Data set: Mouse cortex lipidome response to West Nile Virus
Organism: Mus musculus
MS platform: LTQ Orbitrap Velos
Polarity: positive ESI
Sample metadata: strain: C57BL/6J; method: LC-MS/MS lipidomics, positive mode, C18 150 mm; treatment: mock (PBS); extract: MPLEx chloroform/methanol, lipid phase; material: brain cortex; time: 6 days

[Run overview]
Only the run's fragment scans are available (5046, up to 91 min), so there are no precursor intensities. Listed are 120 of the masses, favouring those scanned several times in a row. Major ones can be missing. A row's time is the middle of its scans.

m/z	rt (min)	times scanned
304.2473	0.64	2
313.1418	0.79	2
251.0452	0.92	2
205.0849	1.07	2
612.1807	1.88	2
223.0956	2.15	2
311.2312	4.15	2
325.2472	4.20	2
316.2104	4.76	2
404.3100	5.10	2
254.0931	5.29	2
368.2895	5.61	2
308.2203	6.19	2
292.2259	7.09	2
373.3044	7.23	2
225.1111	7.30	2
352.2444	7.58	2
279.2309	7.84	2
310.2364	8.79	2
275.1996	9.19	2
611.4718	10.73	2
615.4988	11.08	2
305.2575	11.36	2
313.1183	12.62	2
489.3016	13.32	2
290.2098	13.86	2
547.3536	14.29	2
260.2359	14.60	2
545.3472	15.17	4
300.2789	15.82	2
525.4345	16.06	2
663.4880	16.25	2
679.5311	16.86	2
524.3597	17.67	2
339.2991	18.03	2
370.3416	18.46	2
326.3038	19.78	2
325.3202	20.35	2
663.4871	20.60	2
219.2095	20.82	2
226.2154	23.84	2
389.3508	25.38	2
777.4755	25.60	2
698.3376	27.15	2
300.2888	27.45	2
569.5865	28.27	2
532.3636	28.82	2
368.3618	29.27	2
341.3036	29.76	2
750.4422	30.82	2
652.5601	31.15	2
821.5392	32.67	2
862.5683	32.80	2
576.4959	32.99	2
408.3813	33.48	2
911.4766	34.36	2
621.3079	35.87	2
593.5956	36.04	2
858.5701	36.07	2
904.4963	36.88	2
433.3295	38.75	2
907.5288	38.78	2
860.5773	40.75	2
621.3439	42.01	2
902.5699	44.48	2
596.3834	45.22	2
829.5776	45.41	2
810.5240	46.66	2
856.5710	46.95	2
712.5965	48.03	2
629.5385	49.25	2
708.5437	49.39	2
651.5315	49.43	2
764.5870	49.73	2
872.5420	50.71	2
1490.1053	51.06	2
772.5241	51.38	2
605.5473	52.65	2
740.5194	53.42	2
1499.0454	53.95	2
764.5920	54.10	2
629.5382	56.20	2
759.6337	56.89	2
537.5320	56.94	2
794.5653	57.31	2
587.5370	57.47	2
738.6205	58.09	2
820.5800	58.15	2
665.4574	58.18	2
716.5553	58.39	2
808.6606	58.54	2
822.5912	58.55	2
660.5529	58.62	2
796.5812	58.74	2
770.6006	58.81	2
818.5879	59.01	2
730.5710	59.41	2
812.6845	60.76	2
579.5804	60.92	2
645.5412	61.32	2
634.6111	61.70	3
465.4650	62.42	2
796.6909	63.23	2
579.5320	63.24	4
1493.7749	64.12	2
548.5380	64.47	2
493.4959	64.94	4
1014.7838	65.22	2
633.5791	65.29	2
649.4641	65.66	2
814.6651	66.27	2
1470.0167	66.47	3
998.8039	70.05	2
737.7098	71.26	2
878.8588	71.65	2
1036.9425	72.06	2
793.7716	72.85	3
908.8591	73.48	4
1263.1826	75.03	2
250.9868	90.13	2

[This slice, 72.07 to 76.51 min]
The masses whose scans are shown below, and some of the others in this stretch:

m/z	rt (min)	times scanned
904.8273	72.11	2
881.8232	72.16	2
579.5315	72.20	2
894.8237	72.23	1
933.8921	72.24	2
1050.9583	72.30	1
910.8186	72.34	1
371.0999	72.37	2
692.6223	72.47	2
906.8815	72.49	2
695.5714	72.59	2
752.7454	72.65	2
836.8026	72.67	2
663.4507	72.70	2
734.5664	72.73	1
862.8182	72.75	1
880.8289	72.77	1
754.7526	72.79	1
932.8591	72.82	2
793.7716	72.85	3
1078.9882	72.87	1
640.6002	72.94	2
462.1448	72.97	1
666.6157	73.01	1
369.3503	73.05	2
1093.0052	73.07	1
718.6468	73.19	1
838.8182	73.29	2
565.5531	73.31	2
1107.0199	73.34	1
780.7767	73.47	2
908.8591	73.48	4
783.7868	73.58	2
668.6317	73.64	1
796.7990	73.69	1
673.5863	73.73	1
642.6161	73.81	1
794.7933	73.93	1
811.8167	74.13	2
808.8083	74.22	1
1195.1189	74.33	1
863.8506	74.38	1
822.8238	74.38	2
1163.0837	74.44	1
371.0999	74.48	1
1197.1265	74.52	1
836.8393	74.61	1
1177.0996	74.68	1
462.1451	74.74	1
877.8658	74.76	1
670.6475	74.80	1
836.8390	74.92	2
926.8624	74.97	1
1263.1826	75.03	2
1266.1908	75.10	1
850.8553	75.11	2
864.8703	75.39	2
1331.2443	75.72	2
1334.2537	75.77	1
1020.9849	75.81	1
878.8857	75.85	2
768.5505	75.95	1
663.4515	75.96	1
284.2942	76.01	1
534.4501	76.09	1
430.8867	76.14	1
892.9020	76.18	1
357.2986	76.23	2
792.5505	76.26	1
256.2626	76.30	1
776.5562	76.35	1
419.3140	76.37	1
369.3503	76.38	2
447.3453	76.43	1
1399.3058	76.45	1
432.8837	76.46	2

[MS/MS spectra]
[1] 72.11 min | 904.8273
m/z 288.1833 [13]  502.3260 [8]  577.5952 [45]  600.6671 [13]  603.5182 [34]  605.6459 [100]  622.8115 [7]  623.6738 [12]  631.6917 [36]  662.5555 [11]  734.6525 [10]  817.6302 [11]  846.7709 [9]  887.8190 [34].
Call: Tentative composition C57H110NO6+.

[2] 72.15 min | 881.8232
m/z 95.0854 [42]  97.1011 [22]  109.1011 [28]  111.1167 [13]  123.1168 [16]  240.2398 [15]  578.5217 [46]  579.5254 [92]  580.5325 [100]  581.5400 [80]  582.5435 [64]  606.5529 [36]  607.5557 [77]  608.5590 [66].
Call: By mass alone: 123.1168 C9H15+, 111.1167 C8H15+, 109.1011 C8H13+, 97.1011 C7H13+, 95.0854 C7H11+.

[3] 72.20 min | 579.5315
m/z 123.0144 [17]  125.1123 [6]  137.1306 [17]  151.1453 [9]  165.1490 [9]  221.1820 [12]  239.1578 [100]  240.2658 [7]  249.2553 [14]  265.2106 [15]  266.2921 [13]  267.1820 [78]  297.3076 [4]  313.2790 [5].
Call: Ion formula C37H71O4+; adduct and structure open. A better scan would help confirm this.

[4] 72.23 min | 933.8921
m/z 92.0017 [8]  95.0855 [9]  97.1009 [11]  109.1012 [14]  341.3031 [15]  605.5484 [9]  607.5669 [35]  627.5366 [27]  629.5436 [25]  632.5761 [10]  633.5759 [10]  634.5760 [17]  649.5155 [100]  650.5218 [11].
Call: Tentative composition C59H117N2O5+. This ion alone may not settle the call.

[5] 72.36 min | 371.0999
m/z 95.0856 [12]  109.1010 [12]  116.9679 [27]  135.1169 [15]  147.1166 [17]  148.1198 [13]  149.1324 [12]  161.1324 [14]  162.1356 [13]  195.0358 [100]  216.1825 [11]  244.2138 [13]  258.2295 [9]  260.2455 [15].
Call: By mass alone: 161.1324 C12H17+, 149.1324 C11H17+, 147.1166 C11H15+, 135.1169 C10H15+, 109.1010 C8H13+, 95.0856 C7H11+.

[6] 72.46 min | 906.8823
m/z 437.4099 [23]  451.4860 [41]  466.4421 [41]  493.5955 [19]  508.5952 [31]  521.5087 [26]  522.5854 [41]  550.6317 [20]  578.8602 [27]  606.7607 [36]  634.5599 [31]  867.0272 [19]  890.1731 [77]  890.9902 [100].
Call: Tentative composition C58H116NO5+. A better scan would help confirm this.

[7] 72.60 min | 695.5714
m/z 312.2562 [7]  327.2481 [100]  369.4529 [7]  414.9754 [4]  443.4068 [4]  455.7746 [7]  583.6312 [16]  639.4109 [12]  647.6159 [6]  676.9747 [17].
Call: Ion formula C47H76NaO2+; adduct and structure open. A better scan would help confirm this.

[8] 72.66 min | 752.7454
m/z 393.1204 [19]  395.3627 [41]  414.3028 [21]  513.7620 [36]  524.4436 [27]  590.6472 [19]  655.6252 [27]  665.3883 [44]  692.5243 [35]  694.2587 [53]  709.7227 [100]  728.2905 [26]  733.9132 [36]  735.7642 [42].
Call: Tentative composition C48H98NO4+. A better scan would help confirm this.

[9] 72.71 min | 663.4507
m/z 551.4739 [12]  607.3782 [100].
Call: Ion formula C42H64O4P+; adduct and structure open. A better scan would help confirm this. Some main peaks are unassigned, so the spectrum may be mixed.

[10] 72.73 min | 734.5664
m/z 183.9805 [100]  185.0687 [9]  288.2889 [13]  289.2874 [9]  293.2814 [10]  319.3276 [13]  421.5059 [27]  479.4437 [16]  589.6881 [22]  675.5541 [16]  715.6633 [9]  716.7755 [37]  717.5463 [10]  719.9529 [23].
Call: Ion formula C40H81NO8P+; adduct and structure open. A better scan would help confirm this.

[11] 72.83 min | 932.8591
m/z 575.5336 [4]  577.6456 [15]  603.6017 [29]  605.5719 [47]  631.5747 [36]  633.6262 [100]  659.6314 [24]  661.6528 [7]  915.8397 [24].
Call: Tentative composition C59H114NO6+.

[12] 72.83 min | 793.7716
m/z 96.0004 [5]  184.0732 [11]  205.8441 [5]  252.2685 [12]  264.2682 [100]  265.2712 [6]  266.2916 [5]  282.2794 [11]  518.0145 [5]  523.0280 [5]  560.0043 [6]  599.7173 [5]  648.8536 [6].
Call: Tentatively the lipid Cer 50:2;O3 (C50H97NO4, [M+NH4]+). A better scan would help confirm this.
Peak formulas, by exact mass:
  282.2794 C18H36NO+
  264.2682 C18H34N+
  252.2685 C17H34N+

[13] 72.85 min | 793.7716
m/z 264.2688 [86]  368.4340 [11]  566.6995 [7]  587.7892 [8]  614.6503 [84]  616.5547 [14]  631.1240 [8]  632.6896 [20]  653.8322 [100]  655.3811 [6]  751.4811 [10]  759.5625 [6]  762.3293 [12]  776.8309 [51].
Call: Tentative composition C50H101N2O4+. A better scan would help confirm this.

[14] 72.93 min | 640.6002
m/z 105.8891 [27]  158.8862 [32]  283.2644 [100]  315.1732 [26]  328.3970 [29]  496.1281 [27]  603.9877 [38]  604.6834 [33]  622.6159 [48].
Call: Tentative composition C43H78NO2+.

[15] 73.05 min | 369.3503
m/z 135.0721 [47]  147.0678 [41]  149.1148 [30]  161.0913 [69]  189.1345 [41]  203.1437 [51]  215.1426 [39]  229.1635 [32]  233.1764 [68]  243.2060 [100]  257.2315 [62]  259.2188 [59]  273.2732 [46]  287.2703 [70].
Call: Ion formula C27H45+; adduct and structure open. A better scan would help confirm this. Some main peaks are unassigned, so the spectrum may be mixed.

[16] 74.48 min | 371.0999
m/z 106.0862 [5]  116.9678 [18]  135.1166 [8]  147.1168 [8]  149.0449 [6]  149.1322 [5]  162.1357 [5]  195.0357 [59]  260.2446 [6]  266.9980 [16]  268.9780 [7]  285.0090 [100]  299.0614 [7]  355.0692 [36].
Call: Likely siloxane background ion.

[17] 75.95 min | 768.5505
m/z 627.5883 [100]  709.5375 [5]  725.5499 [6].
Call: Tentative composition C43H79NO8P+.
Peak formulas, by exact mass:
  725.5499 C42H78O7P+

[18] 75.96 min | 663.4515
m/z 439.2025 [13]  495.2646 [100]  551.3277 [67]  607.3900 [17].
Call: [M+H]+ of C42H63O4P, probably Tris(2,4-di-tert-butylphenyl)phosphate, CC(C)(C)c1ccc(OP(=O)(Oc2ccc(C(C)(C)C)cc2C(C)(C)C)Oc2ccc(C(C)(C)C)cc2C(C)(C)C)c(C(C)(C)C)c1. Class: Organic phosphoric acids and derivatives.
Possible structures for C42H63O4P [M+H]+ (probability):
  Tris(2,4-di-tert-butylphenyl)phosphate, CC(C)(C)c1ccc(OP(=O)(Oc2ccc(C(C)(C)C)cc2C(C)(C)C)Oc2ccc(C(C)(C)C)cc2C(C)(C)C)c(C(C)(C)C)c1, p=0.80
  tris(3,5-ditert-butylphenyl) phosphate, CC(C)(C)c1cc(OP(=O)(Oc2cc(C(C)(C)C)cc(C(C)(C)C)c2)Oc2cc(C(C)(C)C)cc(C(C)(C)C)c2)cc(C(C)(C)C)c1, p=0.04
  something else, p=0.16
Peak formulas, by exact mass:
  607.3900 C38H56O4P+
  551.3277 C34H48O4P+
  495.2646 C30H40O4P+
  439.2025 C26H32O4P+

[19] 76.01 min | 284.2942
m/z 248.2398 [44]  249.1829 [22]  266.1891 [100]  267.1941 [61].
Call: Tentative composition C18H38NO+. Some main peaks are unassigned, so the spectrum may be mixed.

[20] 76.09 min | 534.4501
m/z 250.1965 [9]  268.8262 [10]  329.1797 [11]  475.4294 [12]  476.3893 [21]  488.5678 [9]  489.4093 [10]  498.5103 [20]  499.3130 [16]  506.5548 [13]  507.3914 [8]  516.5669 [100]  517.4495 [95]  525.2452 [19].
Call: Tentative composition C33H60NO4+.

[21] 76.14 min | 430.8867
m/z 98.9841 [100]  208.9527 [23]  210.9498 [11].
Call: Likely inorganic or metal-containing ion.

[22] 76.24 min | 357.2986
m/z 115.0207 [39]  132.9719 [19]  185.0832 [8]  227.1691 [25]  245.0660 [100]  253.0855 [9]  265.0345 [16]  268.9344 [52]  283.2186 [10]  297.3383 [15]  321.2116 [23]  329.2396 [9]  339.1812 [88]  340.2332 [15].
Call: Tentative composition C21H41O4+. A better scan would help confirm this. Some main peaks are unassigned, so the spectrum may be mixed.

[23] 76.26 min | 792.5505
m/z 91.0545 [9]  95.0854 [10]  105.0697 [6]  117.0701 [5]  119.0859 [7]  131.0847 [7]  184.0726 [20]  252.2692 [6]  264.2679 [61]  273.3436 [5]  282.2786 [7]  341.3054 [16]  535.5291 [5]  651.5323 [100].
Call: Ion formula C45H79NO8P+; adduct and structure open. Class: Glycerophospholipids.
Peak formulas, by exact mass:
  341.3054 C21H41O3+
  282.2786 C18H36NO+
  264.2679 C18H34N+
  252.2692 C17H34N+
  184.0726 C5H15NO4P+
  131.0847 C10H11+
  119.0859 C9H11+
  117.0701 C9H9+
  105.0697 C8H9+
  95.0854 C7H11+
  91.0545 C7H7+

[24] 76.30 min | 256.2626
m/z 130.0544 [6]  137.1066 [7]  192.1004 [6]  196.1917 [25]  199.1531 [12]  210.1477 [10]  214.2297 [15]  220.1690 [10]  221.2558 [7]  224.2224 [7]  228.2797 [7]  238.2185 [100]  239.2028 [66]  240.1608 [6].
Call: Tentative composition C16H34NO+. A better scan would help confirm this. Some main peaks are unassigned, so the spectrum may be mixed.

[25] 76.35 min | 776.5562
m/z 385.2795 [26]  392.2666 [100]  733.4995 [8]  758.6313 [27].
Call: Ion formula C45H79NO7P+; adduct and structure open. Class: Glycerophospholipids. A better scan would help confirm this.

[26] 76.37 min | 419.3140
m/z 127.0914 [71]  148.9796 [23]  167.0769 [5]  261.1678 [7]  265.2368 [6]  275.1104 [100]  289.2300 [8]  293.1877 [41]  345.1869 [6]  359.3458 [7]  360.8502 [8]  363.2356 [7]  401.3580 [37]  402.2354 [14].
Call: Tentative composition C26H43O4+. A better scan would help confirm this. Some main peaks are unassigned, so the spectrum may be mixed.

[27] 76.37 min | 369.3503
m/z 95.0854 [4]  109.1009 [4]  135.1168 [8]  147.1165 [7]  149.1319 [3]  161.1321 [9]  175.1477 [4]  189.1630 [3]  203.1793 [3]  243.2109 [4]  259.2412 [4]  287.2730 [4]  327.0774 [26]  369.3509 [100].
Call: Ion formula C27H45+; adduct and structure open.
Peak formulas, by exact mass:
  369.3509 C27H45+ precursor
  287.2730 C21H35+
  259.2412 C19H31+
  243.2109 C18H27+
  203.1793 C15H23+
  189.1630 C14H21+
  175.1477 C13H19+
  161.1321 C12H17+
  149.1319 C11H17+
  147.1165 C11H15+
  135.1168 C10H15+
  109.1009 C8H13+
  95.0854 C7H11+

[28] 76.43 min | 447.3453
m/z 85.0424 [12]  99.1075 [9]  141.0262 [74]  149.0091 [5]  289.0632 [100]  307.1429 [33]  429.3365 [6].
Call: Tentative composition C28H47O4+. This ion alone may not settle the call. Some main peaks are unassigned, so the spectrum may be mixed.

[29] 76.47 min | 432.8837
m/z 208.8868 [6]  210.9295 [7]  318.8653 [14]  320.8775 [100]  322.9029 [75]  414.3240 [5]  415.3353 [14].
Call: Likely inorganic or metal-containing ion.

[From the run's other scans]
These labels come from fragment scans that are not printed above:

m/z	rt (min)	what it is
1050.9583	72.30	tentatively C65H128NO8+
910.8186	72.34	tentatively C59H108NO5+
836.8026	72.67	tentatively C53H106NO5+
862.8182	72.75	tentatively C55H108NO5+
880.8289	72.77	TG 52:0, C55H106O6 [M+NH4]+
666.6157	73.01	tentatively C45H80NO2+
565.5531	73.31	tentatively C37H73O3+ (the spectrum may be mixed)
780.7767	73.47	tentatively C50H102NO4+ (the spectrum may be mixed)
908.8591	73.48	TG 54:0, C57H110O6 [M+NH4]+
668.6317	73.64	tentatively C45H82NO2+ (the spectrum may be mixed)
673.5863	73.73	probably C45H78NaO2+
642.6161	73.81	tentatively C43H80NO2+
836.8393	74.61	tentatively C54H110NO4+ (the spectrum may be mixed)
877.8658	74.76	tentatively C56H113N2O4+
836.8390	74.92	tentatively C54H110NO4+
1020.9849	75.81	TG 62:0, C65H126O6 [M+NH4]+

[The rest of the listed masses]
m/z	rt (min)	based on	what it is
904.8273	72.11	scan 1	tentatively C57H110NO6+
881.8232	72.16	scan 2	unlabelled
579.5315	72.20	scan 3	probably C37H71O4+
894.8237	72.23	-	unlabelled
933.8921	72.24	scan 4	tentatively C59H117N2O5+
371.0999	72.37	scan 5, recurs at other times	unlabelled (perhaps background, or a peak's tail)
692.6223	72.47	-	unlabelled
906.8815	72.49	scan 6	tentatively C58H116NO5+
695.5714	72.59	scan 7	probably C47H76NaO2+
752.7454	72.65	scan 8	tentatively C48H98NO4+
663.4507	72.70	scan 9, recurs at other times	probably C42H64O4P+ (the spectrum may be mixed) (perhaps background, or a peak's tail)
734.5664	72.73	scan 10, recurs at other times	probably C40H81NO8P+ (perhaps background, or a peak's tail)
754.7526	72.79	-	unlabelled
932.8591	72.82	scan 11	tentatively C59H114NO6+
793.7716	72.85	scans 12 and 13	tentatively Cer 50:2;O3, C50H97NO4 [M+NH4]+
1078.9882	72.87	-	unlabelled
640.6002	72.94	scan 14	tentatively C43H78NO2+
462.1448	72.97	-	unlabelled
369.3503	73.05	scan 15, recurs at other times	probably C27H45+ (the spectrum may be mixed) (perhaps background, or a peak's tail)
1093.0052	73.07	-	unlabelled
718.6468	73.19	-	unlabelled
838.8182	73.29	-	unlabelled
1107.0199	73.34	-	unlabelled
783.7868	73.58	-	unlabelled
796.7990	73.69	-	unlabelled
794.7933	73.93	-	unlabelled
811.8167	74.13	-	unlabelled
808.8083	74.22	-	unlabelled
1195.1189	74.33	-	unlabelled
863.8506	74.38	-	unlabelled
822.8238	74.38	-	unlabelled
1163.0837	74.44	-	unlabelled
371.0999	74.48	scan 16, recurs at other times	probably a siloxane background ion (perhaps background, or a peak's tail)
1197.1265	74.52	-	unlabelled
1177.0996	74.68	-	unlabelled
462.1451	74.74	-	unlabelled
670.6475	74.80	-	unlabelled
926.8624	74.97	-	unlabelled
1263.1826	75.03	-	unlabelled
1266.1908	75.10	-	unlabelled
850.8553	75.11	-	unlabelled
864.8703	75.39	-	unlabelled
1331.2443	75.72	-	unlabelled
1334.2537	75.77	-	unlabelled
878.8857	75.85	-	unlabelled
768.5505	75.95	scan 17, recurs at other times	tentatively C43H79NO8P+ (perhaps background, or a peak's tail)
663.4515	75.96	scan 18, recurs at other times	likely Tris(2,4-di-tert-butylphenyl)phosphate, C42H63O4P [M+H]+, usually a lab contaminant (perhaps background, or a peak's tail)
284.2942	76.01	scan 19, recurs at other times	tentatively C18H38NO+ (the spectrum may be mixed) (perhaps background, or a peak's tail)
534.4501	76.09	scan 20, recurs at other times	tentatively C33H60NO4+ (perhaps background, or a peak's tail)
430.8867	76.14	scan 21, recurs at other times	probably an inorganic or metal-containing ion (perhaps background, or a peak's tail)
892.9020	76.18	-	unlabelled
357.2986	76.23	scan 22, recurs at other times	tentatively C21H41O4+ (the spectrum may be mixed) (perhaps background, or a peak's tail)
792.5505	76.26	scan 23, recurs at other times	C45H79NO8P+ (perhaps background, or a peak's tail)
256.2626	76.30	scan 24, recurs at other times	tentatively C16H34NO+ (the spectrum may be mixed) (perhaps background, or a peak's tail)
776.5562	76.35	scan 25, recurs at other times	probably C45H79NO7P+ (perhaps background, or a peak's tail)
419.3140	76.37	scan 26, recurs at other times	tentatively C26H43O4+ (the spectrum may be mixed) (perhaps background, or a peak's tail)
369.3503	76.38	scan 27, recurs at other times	C27H45+ (perhaps background, or a peak's tail)
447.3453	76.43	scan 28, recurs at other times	tentatively C28H47O4+ (the spectrum may be mixed) (perhaps background, or a peak's tail)
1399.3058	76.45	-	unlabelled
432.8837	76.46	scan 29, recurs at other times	probably an inorganic or metal-containing ion (perhaps background, or a peak's tail)